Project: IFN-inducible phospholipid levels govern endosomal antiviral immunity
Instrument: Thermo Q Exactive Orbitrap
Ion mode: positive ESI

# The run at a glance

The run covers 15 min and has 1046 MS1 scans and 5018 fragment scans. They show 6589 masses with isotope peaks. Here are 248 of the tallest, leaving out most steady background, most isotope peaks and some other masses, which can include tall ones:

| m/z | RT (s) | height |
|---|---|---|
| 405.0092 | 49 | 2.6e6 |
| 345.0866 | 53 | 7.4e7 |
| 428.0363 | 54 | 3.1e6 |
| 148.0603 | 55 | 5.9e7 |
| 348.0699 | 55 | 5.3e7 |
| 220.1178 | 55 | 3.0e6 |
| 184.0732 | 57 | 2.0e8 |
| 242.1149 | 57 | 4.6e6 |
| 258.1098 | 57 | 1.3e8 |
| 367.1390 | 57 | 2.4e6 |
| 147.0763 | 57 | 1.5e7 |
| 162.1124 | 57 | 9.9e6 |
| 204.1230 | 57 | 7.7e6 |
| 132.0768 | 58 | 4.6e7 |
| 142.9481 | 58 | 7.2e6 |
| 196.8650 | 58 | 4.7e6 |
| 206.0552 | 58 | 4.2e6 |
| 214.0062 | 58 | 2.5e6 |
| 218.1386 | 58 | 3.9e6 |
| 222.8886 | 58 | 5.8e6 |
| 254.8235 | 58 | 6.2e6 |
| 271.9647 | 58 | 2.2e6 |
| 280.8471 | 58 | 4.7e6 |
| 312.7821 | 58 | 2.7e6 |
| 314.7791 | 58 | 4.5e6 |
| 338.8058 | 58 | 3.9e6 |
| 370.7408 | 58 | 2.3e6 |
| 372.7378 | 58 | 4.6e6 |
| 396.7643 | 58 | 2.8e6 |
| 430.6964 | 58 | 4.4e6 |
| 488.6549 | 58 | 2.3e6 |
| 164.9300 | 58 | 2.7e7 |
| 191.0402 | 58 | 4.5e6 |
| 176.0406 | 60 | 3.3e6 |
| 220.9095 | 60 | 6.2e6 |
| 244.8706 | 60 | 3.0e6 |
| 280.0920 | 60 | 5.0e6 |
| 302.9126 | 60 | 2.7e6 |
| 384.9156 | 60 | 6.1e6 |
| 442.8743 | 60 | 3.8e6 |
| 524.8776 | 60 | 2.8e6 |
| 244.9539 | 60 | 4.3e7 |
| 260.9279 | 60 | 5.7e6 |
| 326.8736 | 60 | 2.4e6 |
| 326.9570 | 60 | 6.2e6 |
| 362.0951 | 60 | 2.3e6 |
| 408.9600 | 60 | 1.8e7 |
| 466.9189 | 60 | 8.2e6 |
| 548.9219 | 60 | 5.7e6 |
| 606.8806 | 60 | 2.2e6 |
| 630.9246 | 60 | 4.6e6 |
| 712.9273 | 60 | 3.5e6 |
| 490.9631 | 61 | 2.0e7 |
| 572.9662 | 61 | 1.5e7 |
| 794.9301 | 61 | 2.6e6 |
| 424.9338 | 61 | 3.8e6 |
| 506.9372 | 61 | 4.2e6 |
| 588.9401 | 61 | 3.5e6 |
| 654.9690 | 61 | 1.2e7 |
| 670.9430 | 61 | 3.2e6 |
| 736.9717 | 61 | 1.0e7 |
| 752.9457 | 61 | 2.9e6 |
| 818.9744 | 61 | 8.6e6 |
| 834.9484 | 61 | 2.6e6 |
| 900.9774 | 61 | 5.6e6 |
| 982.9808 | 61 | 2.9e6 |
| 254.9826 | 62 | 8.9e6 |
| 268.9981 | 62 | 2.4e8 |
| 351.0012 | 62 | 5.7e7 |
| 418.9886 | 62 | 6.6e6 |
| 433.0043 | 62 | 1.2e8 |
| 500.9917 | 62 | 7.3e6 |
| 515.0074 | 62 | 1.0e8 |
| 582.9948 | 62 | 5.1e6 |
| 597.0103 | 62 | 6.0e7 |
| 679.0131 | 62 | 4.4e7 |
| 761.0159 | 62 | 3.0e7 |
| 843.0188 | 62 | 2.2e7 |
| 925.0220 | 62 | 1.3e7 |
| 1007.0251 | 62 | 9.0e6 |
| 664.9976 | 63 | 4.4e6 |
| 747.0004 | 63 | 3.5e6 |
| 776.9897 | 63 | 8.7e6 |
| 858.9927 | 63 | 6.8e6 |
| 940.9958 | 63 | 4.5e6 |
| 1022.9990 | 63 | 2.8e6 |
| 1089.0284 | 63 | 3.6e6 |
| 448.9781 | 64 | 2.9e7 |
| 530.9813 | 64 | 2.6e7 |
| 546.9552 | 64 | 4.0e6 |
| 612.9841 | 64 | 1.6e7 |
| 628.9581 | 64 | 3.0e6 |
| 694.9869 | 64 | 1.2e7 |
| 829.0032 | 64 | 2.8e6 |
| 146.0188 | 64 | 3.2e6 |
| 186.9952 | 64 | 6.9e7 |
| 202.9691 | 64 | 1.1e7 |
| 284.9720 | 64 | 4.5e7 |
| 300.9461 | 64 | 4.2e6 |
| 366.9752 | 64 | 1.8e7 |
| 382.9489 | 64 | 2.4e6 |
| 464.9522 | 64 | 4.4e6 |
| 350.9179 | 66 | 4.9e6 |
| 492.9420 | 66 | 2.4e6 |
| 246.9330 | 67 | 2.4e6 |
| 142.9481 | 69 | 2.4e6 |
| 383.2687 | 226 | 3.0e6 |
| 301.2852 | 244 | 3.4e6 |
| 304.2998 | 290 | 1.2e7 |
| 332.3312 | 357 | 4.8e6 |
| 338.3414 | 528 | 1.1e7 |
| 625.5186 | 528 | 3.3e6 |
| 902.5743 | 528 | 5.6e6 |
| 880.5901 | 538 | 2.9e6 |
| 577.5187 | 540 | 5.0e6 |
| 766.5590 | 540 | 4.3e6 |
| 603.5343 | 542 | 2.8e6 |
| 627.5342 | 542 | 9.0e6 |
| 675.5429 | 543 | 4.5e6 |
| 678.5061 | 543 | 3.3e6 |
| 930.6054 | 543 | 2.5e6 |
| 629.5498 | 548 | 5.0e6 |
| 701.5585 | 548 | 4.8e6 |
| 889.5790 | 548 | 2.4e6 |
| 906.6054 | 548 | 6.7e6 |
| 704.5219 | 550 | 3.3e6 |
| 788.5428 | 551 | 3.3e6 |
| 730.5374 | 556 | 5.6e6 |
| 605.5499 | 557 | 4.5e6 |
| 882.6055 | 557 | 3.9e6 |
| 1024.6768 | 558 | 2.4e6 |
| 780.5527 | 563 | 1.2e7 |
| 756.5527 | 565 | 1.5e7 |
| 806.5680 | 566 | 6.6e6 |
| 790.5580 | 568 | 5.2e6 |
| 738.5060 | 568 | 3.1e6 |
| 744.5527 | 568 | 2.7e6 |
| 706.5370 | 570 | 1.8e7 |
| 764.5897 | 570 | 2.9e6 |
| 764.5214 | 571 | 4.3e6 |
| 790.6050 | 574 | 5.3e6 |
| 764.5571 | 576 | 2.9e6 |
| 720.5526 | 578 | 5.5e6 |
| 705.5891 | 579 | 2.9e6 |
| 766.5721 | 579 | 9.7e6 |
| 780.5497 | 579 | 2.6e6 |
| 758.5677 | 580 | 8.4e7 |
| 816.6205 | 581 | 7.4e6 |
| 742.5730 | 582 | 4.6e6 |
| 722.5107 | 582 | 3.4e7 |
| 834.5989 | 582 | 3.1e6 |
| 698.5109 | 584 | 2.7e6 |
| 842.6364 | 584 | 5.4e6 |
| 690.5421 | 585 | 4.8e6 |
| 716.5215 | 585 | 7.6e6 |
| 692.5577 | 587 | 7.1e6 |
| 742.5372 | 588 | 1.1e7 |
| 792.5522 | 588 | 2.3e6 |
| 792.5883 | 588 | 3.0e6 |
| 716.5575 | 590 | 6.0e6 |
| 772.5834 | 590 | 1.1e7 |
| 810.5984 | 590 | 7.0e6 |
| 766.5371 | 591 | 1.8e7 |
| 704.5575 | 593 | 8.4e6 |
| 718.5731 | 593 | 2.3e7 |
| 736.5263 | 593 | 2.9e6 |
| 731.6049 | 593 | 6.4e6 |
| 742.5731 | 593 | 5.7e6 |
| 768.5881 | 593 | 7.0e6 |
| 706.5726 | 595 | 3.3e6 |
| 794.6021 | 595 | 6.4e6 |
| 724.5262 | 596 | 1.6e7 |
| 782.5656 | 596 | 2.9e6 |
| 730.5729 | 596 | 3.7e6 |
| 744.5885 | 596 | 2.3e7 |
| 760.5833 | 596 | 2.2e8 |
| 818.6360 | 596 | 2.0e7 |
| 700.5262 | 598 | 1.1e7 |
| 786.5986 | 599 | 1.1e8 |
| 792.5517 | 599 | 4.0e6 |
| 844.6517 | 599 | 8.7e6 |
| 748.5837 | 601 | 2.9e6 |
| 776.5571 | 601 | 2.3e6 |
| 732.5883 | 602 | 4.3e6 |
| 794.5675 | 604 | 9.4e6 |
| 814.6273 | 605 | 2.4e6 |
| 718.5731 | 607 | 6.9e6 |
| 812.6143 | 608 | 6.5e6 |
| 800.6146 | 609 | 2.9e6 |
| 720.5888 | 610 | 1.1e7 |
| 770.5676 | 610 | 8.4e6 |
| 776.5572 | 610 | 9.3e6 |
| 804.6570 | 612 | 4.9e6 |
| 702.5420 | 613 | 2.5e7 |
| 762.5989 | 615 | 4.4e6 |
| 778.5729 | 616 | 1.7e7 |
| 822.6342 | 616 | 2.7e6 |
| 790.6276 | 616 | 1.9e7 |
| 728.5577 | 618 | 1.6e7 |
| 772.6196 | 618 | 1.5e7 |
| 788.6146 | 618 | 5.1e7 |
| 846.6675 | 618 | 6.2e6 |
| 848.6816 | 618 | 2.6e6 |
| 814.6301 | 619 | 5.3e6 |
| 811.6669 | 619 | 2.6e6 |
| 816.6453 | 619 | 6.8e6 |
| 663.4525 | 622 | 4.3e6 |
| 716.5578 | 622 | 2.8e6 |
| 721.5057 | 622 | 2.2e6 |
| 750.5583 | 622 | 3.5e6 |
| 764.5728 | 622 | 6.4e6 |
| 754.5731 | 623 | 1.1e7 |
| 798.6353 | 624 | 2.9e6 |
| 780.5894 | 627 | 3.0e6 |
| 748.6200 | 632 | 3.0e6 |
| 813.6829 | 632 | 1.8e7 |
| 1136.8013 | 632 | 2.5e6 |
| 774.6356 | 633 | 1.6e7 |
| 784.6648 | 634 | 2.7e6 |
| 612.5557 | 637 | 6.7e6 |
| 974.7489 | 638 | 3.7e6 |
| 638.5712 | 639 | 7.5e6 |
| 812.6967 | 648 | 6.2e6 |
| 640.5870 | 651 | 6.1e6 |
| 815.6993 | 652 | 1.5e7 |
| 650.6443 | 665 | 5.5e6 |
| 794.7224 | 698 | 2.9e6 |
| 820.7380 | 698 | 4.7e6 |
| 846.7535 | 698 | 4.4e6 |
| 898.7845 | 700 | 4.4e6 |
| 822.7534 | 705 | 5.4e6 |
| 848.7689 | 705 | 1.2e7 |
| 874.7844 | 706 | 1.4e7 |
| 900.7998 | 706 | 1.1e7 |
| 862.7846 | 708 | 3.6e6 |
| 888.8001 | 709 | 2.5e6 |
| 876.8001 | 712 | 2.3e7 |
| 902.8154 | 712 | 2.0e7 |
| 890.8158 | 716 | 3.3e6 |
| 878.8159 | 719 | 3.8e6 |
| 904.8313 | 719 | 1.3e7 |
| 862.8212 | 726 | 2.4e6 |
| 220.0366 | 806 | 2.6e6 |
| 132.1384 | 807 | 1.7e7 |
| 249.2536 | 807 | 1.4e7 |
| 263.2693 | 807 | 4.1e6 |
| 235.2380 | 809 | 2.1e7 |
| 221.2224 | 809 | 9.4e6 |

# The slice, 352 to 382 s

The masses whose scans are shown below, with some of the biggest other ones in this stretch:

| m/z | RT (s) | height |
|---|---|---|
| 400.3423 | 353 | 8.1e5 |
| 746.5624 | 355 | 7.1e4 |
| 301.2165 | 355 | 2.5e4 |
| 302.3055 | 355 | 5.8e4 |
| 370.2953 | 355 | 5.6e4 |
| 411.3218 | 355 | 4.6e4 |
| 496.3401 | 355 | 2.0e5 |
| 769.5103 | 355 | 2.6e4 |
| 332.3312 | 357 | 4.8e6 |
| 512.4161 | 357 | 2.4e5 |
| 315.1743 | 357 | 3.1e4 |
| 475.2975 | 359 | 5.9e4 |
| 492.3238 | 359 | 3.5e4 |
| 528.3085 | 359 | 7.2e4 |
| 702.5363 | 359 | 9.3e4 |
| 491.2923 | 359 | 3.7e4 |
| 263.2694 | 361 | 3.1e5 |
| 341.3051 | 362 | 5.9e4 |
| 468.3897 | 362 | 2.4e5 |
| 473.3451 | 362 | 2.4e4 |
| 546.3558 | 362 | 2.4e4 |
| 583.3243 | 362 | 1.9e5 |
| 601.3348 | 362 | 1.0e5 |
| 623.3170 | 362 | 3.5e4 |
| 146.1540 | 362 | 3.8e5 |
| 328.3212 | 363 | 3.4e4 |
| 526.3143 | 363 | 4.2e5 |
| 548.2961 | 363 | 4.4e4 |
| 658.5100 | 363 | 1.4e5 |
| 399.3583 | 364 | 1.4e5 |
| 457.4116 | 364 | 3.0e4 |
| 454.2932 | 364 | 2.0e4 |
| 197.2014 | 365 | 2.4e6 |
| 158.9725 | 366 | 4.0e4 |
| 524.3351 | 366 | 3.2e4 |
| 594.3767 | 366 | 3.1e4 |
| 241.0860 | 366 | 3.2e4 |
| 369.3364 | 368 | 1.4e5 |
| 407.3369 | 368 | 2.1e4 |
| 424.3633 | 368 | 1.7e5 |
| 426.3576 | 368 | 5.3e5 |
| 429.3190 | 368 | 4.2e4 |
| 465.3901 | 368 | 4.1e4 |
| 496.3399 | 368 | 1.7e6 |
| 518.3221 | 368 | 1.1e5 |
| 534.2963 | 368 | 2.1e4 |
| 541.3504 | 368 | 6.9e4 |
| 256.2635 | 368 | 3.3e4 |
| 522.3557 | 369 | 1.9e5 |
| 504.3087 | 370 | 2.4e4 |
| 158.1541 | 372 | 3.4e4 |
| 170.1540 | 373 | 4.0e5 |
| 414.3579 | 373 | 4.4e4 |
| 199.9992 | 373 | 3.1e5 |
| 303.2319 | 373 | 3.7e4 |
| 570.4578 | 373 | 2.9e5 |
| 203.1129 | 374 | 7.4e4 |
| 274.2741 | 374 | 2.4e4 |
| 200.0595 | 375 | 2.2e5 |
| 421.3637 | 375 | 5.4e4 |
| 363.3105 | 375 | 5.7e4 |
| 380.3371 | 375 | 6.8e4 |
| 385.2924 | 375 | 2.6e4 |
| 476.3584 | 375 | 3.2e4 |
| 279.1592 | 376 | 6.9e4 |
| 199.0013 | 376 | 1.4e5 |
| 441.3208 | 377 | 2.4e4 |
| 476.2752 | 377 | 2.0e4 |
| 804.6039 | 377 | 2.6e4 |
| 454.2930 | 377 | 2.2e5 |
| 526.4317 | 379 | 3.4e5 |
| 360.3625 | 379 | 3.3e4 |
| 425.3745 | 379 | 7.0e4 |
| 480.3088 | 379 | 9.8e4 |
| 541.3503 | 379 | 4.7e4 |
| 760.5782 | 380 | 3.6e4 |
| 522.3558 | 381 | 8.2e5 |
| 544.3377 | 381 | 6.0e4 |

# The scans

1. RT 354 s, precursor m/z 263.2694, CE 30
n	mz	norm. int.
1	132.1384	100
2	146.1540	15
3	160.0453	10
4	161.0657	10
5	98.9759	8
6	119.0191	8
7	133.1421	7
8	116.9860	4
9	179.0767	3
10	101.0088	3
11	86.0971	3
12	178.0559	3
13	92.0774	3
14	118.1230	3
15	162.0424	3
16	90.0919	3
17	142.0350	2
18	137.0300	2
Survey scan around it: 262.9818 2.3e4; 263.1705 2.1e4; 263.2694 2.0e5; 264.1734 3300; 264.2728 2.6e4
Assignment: Composition C14H35N2O2+; not identified further. Class: Organonitrogen compounds. This ion alone may not settle the call.
Peak assignments:
146.1540: C8H20NO+
132.1384: C7H18NO+

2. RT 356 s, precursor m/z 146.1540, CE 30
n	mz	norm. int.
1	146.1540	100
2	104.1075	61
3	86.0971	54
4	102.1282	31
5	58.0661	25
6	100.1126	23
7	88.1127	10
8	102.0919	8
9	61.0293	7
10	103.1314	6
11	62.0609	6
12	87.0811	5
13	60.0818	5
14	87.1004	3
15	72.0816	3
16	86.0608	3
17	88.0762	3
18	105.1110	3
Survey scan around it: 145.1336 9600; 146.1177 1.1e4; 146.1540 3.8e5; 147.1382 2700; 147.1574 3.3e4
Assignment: Composition C8H20NO+; not identified further. Class: Organonitrogen compounds.
Peak assignments:
146.1540: C8H20NO+ (precursor)
104.1075: C5H14NO+ (loss of C3H6)
102.1282: C6H16N+ (loss of C2H4O)
102.0919: C5H12NO+ (loss of C3H8)
100.1126: C6H14N+ (loss of C2H6O)
88.1127: C5H14N+ (loss of C3H6O)
88.0762: C4H10NO+ (loss of C4H10)
87.0811: C5H11O+ (loss of C3H9N)
86.0971: C5H12N+ (loss of C3H8O)
72.0816: C4H10N+ (loss of C4H10O)
62.0609: C2H8NO+ (loss of C6H12)
60.0818: C3H10N+ (loss of C5H10O)
58.0661: C3H8N+ (loss of C5H12O)

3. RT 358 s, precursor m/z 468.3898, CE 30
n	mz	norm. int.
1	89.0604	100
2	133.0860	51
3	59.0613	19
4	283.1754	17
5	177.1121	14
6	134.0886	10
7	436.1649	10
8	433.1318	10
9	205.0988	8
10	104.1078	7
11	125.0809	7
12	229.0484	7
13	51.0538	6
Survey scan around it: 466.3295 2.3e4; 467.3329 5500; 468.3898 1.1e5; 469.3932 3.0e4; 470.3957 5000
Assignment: C24H54NO7+; most likely C24H50O7 as [M+NH4]+. No structure assigned. Class: Organooxygen compounds.
Candidates for C24H50O7 [M+NH4]+, with the chance of each:
0.18 Hexaethylene glycol monododecyl ether, CCCCCCCCCCCCOCCOCCOCCOCCOCCOCCO
0.05 CCCCCCCCCCC(C)OCCOCCOCCOCCOCCOCCO (in silico)
0.04 CC(C)CC(C)CC(CC(C)C)OCCOCCOCCOCCOCCOCCO
0.73 something else
Peak assignments:
283.1754: C12H27O7+

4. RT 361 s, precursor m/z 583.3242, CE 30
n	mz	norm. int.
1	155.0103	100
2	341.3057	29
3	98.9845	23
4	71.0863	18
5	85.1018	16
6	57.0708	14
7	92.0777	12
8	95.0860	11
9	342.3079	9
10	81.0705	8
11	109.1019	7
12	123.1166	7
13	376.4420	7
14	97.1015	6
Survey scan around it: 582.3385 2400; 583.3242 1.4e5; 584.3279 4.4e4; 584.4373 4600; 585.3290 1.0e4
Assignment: Likely the lipid LPI 18:0 (C27H53O12P, [M+H-H2O]+).
Peak assignments:
341.3057: C21H41O3+
155.0103: C3H8O5P+
123.1166: C9H15+
109.1019: C8H13+
98.9845: H4O4P+
97.1015: C7H13+
95.0860: C7H11+
85.1018: C6H13+
81.0705: C6H9+
71.0863: C5H11+
57.0708: C4H9+

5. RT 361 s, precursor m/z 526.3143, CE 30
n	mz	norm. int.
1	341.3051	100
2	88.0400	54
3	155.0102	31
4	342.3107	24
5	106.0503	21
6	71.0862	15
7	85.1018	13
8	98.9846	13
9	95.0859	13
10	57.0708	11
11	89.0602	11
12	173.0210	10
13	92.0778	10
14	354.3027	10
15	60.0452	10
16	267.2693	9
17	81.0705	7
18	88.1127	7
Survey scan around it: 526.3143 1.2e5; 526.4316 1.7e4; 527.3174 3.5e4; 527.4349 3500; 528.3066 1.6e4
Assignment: A weak lead: LPS 18:0, C24H48NO9P, [M+H]+.
Peak assignments:
354.3027: C21H40NO3+
341.3051: C21H41O3+
267.2693: C18H35O+
173.0210: C3H10O6P+
155.0102: C3H8O5P+
106.0503: C3H8NO3+
98.9846: H4O4P+
95.0859: C7H11+
89.0602: C4H9O2+
88.1127: C5H14N+
88.0400: C3H6NO2+
85.1018: C6H13+
81.0705: C6H9+
71.0862: C5H11+
60.0452: C2H6NO+
57.0708: C4H9+

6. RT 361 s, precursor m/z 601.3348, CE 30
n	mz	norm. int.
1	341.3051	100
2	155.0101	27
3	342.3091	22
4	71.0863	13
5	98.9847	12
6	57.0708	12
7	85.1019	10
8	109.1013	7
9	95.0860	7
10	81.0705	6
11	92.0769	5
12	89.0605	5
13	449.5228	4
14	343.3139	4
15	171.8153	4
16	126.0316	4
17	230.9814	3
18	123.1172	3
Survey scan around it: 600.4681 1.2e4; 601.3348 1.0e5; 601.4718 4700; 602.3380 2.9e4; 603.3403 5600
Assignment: Elutes with scan 4, and together they fit one molecule, C27H53O12P, as [M+H-H2O]+ there and [M+H]+ here. Likely the lipid LPI 18:0 (C27H53O12P, [M+H]+).
Peak assignments:
341.3051: C21H41O3+
155.0101: C3H8O5P+
109.1013: C8H13+
98.9847: H4O4P+
95.0860: C7H11+
89.0605: C4H9O2+
85.1019: C6H13+
81.0705: C6H9+
71.0863: C5H11+
57.0708: C4H9+

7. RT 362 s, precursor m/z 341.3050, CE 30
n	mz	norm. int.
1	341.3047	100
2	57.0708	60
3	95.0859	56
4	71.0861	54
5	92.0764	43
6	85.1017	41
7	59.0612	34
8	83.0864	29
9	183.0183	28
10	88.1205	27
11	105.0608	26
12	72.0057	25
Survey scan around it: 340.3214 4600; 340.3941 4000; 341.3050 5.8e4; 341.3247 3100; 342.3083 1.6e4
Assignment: Composition C21H41O3+; not identified further. Possibly formed in the source.
Peak assignments:
341.3047: C21H41O3+ (precursor)
95.0859: C7H11+
85.1017: C6H13+
83.0864: C6H11+
71.0861: C5H11+
57.0708: C4H9+

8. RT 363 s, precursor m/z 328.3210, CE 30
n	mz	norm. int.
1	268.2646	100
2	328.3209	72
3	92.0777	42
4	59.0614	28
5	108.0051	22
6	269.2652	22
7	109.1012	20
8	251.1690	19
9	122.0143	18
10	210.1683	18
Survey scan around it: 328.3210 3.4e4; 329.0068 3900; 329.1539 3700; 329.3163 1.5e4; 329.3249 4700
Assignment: Composition C20H42NO2+; not identified further.

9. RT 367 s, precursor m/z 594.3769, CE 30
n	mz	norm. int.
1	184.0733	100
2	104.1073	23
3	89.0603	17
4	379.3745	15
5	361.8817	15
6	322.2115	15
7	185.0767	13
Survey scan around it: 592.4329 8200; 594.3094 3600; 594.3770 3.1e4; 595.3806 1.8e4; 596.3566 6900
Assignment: A weak lead: PC 21:1;O, C29H56NO9P, [M+H]+.
Peak assignments:
184.0733: C5H15NO4P+
104.1073: C5H14NO+
89.0603: C4H9O2+

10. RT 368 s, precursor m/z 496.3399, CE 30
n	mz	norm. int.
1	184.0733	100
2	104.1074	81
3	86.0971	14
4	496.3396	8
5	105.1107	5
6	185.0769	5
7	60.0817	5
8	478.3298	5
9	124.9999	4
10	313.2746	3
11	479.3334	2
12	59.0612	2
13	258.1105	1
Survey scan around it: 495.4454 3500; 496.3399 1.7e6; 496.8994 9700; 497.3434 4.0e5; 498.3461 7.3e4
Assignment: Level 3: LPC 16:0 | C24H50NO7P | [M+H]+. Branching and the place of the chain on the backbone are not determined.
Peak assignments:
496.3396: C24H51NO7P+ (precursor)
478.3298: C24H49NO6P+ (loss of H2O)
184.0733: C5H15NO4P+
124.9999: C2H6O4P+
104.1074: C5H14NO+
86.0971: C5H12N+
60.0817: C3H10N+

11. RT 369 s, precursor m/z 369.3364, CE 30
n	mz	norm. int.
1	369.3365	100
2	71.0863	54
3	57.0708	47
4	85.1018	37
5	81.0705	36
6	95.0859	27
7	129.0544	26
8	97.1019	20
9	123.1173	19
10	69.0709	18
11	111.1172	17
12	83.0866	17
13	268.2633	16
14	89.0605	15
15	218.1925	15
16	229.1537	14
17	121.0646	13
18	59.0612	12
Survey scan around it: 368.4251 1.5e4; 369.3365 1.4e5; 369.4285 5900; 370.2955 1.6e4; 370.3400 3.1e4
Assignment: Composition C23H45O3+; not identified further.
Peak assignments:
369.3365: C23H45O3+ (precursor)
129.0544: C6H9O3+
123.1173: C9H15+
121.0646: C8H9O+
111.1172: C8H15+
97.1019: C7H13+
95.0859: C7H11+
85.1018: C6H13+
83.0866: C6H11+
81.0705: C6H9+
71.0863: C5H11+
69.0709: C5H9+
57.0708: C4H9+

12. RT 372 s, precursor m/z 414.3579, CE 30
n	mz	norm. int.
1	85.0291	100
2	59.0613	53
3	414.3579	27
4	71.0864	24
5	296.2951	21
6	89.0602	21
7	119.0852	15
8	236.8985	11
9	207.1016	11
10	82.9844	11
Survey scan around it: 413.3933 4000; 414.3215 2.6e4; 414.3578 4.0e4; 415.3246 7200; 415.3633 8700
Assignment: Ion formula probably C24H48NO4+.
Peak assignments:
414.3579: C24H48NO4+ (precursor)
296.2951: C19H38NO+
119.0852: C9H11+
85.0291: C4H5O2+
71.0864: C5H11+

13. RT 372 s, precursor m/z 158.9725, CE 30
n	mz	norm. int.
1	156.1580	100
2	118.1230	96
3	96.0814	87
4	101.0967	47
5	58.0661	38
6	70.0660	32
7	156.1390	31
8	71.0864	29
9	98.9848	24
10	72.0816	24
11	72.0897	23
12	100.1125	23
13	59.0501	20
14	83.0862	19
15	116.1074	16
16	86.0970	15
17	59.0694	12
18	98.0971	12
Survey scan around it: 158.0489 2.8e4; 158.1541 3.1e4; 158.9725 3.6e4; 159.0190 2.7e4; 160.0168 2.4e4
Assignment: Unassigned. The spectrum may be mixed.

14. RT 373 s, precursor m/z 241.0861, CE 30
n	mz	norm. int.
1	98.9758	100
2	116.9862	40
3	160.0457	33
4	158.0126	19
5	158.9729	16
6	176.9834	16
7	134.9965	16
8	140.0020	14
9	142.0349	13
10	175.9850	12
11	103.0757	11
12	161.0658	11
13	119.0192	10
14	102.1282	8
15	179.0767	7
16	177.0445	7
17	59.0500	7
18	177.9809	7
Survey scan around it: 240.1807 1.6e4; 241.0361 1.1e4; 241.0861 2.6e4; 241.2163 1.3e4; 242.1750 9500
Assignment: Low-mass fragments fit 103.0757 C5H11O2+, 102.1282 C6H16N+, 59.0500 C3H7O+. The spectrum may be mixed.

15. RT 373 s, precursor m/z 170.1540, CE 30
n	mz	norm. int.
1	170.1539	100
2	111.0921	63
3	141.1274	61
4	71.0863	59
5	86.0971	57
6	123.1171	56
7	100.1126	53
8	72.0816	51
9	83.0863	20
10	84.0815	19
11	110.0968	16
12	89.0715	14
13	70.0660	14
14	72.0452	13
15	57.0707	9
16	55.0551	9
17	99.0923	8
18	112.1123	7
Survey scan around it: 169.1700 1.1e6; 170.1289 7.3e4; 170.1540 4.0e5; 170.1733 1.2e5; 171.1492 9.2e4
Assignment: C10H20NO+; most likely C10H19NO as [M+H]+. No structure assigned.
Peak assignments:
170.1539: C10H20NO+ (precursor)
141.1274: C9H17O+ (loss of CH3N)
123.1171: C9H15+ (loss of CH5NO)
112.1123: C7H14N+ (loss of C3H6O)
110.0968: C7H12N+ (loss of C3H8O)
100.1126: C6H14N+ (loss of C4H6O)
86.0971: C5H12N+ (loss of C5H8O)
84.0815: C5H10N+ (loss of C5H10O)
83.0863: C6H11+ (loss of C4H9NO)
72.0816: C4H10N+ (loss of C6H10O)
72.0452: C3H6NO+ (loss of C7H14)
71.0863: C5H11+ (loss of C5H9NO)
70.0660: C4H8N+
57.0707: C4H9+
55.0551: C4H7+

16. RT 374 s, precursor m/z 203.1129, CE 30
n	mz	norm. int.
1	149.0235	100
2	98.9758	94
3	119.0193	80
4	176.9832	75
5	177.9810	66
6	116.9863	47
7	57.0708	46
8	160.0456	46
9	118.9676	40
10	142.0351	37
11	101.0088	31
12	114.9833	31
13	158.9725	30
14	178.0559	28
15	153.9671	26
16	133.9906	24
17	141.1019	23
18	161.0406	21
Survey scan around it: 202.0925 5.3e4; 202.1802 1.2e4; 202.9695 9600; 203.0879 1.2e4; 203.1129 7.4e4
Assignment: Low-mass fragments fit 57.0708 C4H9+.

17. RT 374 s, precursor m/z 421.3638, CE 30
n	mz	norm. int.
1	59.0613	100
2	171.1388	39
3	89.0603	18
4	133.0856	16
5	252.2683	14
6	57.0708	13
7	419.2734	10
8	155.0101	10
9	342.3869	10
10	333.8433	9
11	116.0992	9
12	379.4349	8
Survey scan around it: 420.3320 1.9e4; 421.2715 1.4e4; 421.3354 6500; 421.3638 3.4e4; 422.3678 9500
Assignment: Ranked ion formulas (unconfirmed): C22H49N2O5+, score 0.59. Under C22H49N2O5+: fragments: 171.1388 C10H19O2+, 59.0613 C2H7N2+, 57.0708 C4H9+.

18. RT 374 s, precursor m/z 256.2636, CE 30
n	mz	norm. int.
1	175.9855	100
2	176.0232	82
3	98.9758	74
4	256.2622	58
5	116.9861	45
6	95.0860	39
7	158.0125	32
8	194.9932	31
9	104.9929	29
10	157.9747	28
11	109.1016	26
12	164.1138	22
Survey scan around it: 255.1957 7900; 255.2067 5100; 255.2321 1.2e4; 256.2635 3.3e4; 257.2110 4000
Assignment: No confident match or formula.

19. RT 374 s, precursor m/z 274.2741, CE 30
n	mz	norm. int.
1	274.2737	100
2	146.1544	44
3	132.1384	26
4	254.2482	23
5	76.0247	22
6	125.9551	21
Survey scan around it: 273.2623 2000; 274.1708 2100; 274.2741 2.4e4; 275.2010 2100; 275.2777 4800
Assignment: Composition C16H36NO2+; not identified further.
Peak assignments:
274.2737: C16H36NO2+ (precursor)
146.1544: C8H20NO+
132.1384: C7H18NO+

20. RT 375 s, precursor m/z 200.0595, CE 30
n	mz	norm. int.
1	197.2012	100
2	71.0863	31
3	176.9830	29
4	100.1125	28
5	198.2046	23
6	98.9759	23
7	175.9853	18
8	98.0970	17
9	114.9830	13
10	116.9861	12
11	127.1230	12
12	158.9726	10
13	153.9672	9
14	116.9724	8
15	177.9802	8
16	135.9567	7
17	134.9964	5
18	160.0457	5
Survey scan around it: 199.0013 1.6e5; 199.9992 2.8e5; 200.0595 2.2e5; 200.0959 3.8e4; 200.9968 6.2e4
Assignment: Low-mass fragments fit 71.0863 C5H11+. The spectrum may be mixed.

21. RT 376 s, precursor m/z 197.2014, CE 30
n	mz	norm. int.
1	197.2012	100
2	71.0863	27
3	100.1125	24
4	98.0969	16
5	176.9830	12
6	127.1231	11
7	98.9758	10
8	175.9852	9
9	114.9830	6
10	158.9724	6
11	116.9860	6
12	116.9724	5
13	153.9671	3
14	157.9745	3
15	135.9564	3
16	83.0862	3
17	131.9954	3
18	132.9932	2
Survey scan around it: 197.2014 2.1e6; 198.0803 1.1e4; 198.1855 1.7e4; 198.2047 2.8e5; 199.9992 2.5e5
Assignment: Ion formula probably C12H25N2+. This spectrum alone may not be enough to confirm it.
Peak assignments:
197.2012: C12H25N2+ (precursor)
127.1231: C7H15N2+ (loss of C5H10)
100.1125: C6H14N+ (loss of C6H11N)
98.0969: C6H12N+ (loss of C6H13N)
83.0862: C6H11+
71.0863: C5H11+

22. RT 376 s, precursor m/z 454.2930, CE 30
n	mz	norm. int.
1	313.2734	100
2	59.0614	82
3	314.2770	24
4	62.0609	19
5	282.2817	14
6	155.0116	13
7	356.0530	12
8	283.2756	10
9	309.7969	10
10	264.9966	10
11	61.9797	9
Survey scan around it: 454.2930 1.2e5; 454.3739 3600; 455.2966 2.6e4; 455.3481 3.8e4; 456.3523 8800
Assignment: LPE 16:0, C21H44NO7P, [M+H]+; lysophosphatidylethanolamine by its class-specific fragments. The spectrum gives chain length, not branching or attachment site.
Peak assignments:
155.0116: C3H8O5P+
62.0609: C2H8NO+

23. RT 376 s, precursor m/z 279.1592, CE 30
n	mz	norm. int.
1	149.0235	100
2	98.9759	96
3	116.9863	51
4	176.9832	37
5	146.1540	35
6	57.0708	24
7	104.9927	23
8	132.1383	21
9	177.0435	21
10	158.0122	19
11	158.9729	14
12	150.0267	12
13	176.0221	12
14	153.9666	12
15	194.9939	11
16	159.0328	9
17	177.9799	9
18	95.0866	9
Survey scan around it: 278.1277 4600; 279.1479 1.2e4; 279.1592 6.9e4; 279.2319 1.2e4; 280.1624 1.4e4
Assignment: Tentatively Dibutyl phthalate, CCCCOC(=O)c1ccccc1C(=O)OCCCC or a related isomer (C16H22O4, [M+H]+). Much of the strong signal is not assigned to this ion.

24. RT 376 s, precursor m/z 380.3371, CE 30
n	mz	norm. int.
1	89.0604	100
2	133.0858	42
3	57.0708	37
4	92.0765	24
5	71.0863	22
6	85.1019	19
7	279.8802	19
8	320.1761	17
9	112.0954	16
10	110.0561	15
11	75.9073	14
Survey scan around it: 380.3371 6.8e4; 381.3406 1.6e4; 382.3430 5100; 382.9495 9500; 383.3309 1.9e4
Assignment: 3,6,9,12-Tetraoxatetracosan-1-ol, CCCCCCCCCCCCOCCOCCOCCOCCO or a close isomer (C20H42O5, [M+NH4]+). Class: Organooxygen compounds.
Candidates for C20H42O5 [M+NH4]+, with the chance of each:
0.38 3,6,9,12-Tetraoxatetracosan-1-ol, CCCCCCCCCCCCOCCOCCOCCOCCO
0.05 2-[2-[2-[2-(5-methylundecoxy)ethoxy]ethoxy]ethoxy]ethanol, CCCCCCC(C)CCCCOCCOCCOCCOCCO
0.57 something else
Peak assignments:
85.1019: C6H13+
71.0863: C5H11+
57.0708: C4H9+

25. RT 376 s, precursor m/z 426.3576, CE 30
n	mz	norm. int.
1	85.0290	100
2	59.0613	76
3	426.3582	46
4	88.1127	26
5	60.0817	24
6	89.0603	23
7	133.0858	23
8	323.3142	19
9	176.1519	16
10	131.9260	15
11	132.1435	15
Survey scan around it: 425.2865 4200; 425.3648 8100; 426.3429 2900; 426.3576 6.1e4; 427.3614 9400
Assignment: Ion formula probably C25H48NO4+.
Peak assignments:
426.3582: C25H48NO4+ (precursor)
88.1127: C5H14N+
85.0290: C4H5O2+
60.0817: C3H10N+

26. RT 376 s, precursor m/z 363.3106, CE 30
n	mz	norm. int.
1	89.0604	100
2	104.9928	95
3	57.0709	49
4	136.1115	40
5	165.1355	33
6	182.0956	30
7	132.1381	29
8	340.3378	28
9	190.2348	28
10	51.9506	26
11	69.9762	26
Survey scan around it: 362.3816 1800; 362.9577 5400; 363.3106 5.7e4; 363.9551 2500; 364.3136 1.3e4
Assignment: Ion formula probably C20H43O5+. Much of the strong signal is not assigned to this ion.

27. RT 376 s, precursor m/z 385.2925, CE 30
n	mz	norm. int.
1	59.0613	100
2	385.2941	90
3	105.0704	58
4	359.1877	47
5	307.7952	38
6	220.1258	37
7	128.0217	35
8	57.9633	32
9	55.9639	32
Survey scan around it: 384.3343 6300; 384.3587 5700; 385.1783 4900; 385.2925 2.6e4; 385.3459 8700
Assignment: Elutes with scan 24, and the two masses fit one molecule, C20H42O5, as [M+NH4]+ there and [M+Na]+ here. So this ion is probably C20H42NaO5+.

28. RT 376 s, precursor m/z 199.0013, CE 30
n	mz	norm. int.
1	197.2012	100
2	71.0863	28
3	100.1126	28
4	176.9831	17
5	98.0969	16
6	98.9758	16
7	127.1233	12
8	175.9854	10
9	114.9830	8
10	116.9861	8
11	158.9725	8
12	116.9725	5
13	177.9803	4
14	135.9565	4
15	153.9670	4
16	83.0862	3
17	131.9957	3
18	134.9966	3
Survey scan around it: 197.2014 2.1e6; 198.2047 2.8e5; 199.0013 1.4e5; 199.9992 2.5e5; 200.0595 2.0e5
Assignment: Unassigned. The spectrum may be mixed.

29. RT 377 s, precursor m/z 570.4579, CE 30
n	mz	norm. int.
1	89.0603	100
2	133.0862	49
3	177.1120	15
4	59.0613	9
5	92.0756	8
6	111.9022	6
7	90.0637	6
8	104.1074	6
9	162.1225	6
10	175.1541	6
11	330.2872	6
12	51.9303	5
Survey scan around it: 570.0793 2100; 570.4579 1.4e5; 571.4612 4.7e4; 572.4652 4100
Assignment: C29H64NO9+; most likely C29H60O9 as [M+NH4]+. No structure assigned. Class: Organooxygen compounds.
Candidates for C29H60O9 [M+NH4]+, with the chance of each:
0.26 CCCCCCCCCCCC(C)OCCOCCOCCOCCOCCOCCOCCOCCO
0.14 CCCCCCCCCCCCCOCCOCCOCCOCCOCCOCCOCCOCCO
0.04 CCCCCCCCCCC(CC)OCCOCCOCCOCCOCCOCCOCCOCCO (in silico)
0.03 CCCCCCC(CCCCCC)OCCOCCOCCOCCOCCOCCOCCOCCO (in silico)
0.53 something else
Peak assignments:
177.1120: C8H17O4+
133.0862: C6H13O3+
89.0603: C4H9O2+

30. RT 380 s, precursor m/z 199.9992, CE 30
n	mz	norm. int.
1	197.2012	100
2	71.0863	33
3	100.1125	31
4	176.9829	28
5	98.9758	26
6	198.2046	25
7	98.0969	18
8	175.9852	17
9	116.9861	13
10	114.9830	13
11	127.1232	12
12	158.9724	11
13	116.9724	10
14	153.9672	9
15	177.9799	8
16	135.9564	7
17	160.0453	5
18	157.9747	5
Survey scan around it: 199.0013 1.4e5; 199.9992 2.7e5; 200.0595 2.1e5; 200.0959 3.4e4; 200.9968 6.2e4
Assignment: No confident match or formula. The spectrum may be mixed.

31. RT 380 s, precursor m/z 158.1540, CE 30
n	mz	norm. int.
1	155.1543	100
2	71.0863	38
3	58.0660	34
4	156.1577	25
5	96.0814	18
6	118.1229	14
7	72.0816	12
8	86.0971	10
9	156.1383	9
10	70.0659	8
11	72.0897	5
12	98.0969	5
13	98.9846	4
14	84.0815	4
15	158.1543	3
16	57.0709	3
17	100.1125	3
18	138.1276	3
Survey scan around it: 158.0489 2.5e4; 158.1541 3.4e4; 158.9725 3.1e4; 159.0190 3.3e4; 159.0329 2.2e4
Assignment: C9H20NO+; most likely C9H19NO as [M+H]+. No structure assigned. Much of the strong signal is not assigned to this ion. The spectrum may be mixed.

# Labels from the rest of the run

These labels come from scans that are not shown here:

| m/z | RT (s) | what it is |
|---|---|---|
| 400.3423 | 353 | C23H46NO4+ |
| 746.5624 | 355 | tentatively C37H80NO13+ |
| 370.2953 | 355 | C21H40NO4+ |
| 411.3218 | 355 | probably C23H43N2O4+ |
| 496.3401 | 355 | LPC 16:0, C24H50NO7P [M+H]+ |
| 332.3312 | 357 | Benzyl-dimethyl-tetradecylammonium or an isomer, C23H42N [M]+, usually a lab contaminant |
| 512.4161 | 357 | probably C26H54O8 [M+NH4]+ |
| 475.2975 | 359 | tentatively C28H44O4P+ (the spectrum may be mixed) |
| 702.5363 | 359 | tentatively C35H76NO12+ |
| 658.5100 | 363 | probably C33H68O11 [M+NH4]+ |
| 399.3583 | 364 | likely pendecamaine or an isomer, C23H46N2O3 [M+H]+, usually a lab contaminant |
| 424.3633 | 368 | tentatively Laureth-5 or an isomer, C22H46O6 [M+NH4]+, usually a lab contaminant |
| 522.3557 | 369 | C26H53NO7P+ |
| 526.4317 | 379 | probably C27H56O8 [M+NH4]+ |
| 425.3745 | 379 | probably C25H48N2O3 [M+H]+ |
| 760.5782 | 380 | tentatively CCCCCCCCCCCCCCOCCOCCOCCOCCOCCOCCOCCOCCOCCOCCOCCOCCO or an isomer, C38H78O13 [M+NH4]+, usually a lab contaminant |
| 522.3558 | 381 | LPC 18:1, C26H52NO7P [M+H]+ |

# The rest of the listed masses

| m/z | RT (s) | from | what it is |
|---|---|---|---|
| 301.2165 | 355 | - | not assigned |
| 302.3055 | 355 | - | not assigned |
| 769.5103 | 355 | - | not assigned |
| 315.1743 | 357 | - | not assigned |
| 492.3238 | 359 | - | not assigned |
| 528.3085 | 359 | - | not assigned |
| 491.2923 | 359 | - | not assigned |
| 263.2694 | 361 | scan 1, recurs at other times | probably C14H35N2O2+ (perhaps background, or a peak's tail) |
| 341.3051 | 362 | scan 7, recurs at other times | C21H41O3+ (perhaps background, or a peak's tail) |
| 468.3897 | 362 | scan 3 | probably C24H50O7 [M+NH4]+ |
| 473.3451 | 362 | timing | probably [M+Na]+ of the molecule that gives 468.3897 (C24H50O7) |
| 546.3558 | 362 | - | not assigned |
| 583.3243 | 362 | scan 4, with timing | probably [M+H-H2O]+ of the molecule that gives 601.3348 (likely LPI 18:0) |
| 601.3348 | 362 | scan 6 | likely LPI 18:0, C27H53O12P [M+H]+ |
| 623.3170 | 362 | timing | probably [M+Na]+ of the molecule that gives 601.3348 (likely LPI 18:0) |
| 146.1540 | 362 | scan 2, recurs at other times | C8H20NO+ (perhaps background, or a peak's tail) |
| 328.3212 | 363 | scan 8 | probably C20H42NO2+ |
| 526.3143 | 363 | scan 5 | tentatively LPS 18:0, C24H48NO9P [M+H]+ |
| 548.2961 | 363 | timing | probably [M+Na]+ of the molecule that gives 526.3143 (tentatively LPS 18:0) |
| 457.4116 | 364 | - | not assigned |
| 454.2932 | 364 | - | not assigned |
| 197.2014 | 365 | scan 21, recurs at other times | tentatively C12H25N2+ (perhaps background, or a peak's tail) |
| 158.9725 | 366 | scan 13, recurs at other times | not assigned (perhaps background, or a peak's tail) |
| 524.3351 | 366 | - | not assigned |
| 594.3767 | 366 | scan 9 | tentatively PC 21:1;O, C29H56NO9P [M+H]+ |
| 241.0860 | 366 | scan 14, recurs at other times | not assigned (perhaps background, or a peak's tail) |
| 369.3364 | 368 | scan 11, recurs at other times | C23H45O3+ (perhaps background, or a peak's tail) |
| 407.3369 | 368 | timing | probably [M+H]+ of the molecule that gives 424.3633 (tentatively Laureth-5 or an isomer), usually a lab contaminant |
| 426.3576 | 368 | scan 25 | tentatively C25H48NO4+ |
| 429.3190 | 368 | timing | probably [M+Na]+ of the molecule that gives 424.3633 (tentatively Laureth-5 or an isomer), usually a lab contaminant |
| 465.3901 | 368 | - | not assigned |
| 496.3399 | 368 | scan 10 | LPC 16:0, C24H50NO7P [M+H]+ |
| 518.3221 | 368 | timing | probably [M+Na]+ of the molecule that gives 496.3399 (LPC 16:0) |
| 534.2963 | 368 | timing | probably [M+K]+ of the molecule that gives 496.3399 (LPC 16:0) |
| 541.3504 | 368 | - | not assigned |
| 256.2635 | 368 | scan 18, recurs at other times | not assigned (perhaps background, or a peak's tail) |
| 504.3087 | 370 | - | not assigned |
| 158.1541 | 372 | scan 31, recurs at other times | probably C9H19NO [M+H]+ (the spectrum may be mixed) (perhaps background, or a peak's tail) |
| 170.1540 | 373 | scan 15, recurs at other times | probably C10H19NO [M+H]+ (perhaps background, or a peak's tail) |
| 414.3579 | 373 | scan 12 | tentatively C24H48NO4+ |
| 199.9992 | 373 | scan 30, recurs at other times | not assigned (perhaps background, or a peak's tail) |
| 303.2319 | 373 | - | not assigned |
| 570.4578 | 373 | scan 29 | probably C29H60O9 [M+NH4]+ |
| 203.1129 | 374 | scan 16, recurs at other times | not assigned (perhaps background, or a peak's tail) |
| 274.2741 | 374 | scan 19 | C16H36NO2+ |
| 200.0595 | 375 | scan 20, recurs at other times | not assigned (perhaps background, or a peak's tail) |
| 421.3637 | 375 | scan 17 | not assigned |
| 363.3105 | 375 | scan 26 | tentatively C20H43O5+ (the spectrum may be mixed) |
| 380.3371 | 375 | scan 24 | 3,6,9,12-Tetraoxatetracosan-1-ol or an isomer, C20H42O5 [M+NH4]+, usually a lab contaminant |
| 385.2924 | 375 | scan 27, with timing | probably [M+Na]+ of the molecule that gives 380.3371 (3,6,9,12-Tetraoxatetracosan-1-ol or an isomer), usually a lab contaminant |
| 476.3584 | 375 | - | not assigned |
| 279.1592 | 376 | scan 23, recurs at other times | tentatively Dibutyl phthalate or an isomer, C16H22O4 [M+H]+ (the spectrum may be mixed), usually a lab contaminant (perhaps background, or a peak's tail) |
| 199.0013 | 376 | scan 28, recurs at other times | not assigned (perhaps background, or a peak's tail) |
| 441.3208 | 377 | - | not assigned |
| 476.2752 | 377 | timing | probably [M+Na]+ of the molecule that gives 454.2930 (LPE 16:0) |
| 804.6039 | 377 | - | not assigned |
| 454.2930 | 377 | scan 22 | LPE 16:0, C21H44NO7P [M+H]+ |
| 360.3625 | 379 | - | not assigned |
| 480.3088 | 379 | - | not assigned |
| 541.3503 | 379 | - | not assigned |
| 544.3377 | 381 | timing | probably [M+Na]+ of the molecule that gives 522.3558 (LPC 18:1) |

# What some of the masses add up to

- At 362 s, 3 masses probably come from one molecule, likely LPI 18:0 (C27H53O12P): 601.3348 [M+H]+, 623.3170 [M+Na]+ and 583.3243 [M+H-H2O]+.
- At 362 s, 2 masses probably come from one molecule, C24H50O7: 468.3897 [M+NH4]+ and 473.3451 [M+Na]+.
- At 363 s, 2 masses probably come from one molecule, tentatively LPS 18:0 (C24H48NO9P): 526.3143 [M+H]+ and 548.2961 [M+Na]+.
- At 368 s, 3 masses probably come from one molecule, LPC 16:0 (C24H50NO7P): 496.3399 [M+H]+, 518.3221 [M+Na]+ and 534.2963 [M+K]+.
- At 368 s, 3 masses probably come from one molecule, tentatively Laureth-5 or an isomer (C22H46O6), usually a lab contaminant: 424.3633 [M+NH4]+, 407.3369 [M+H]+ and 429.3190 [M+Na]+.
- At 375 s, 2 masses probably come from one molecule, 3,6,9,12-Tetraoxatetracosan-1-ol or an isomer (C20H42O5), usually a lab contaminant: 380.3371 [M+NH4]+ and 385.2924 [M+Na]+.
- At 377 s, 2 masses probably come from one molecule, LPE 16:0 (C21H44NO7P): 454.2930 [M+H]+ and 476.2752 [M+Na]+.
- At 381 s, 2 masses probably come from one molecule, LPC 18:1 (C26H52NO7P): 522.3558 [M+H]+ and 544.3377 [M+Na]+.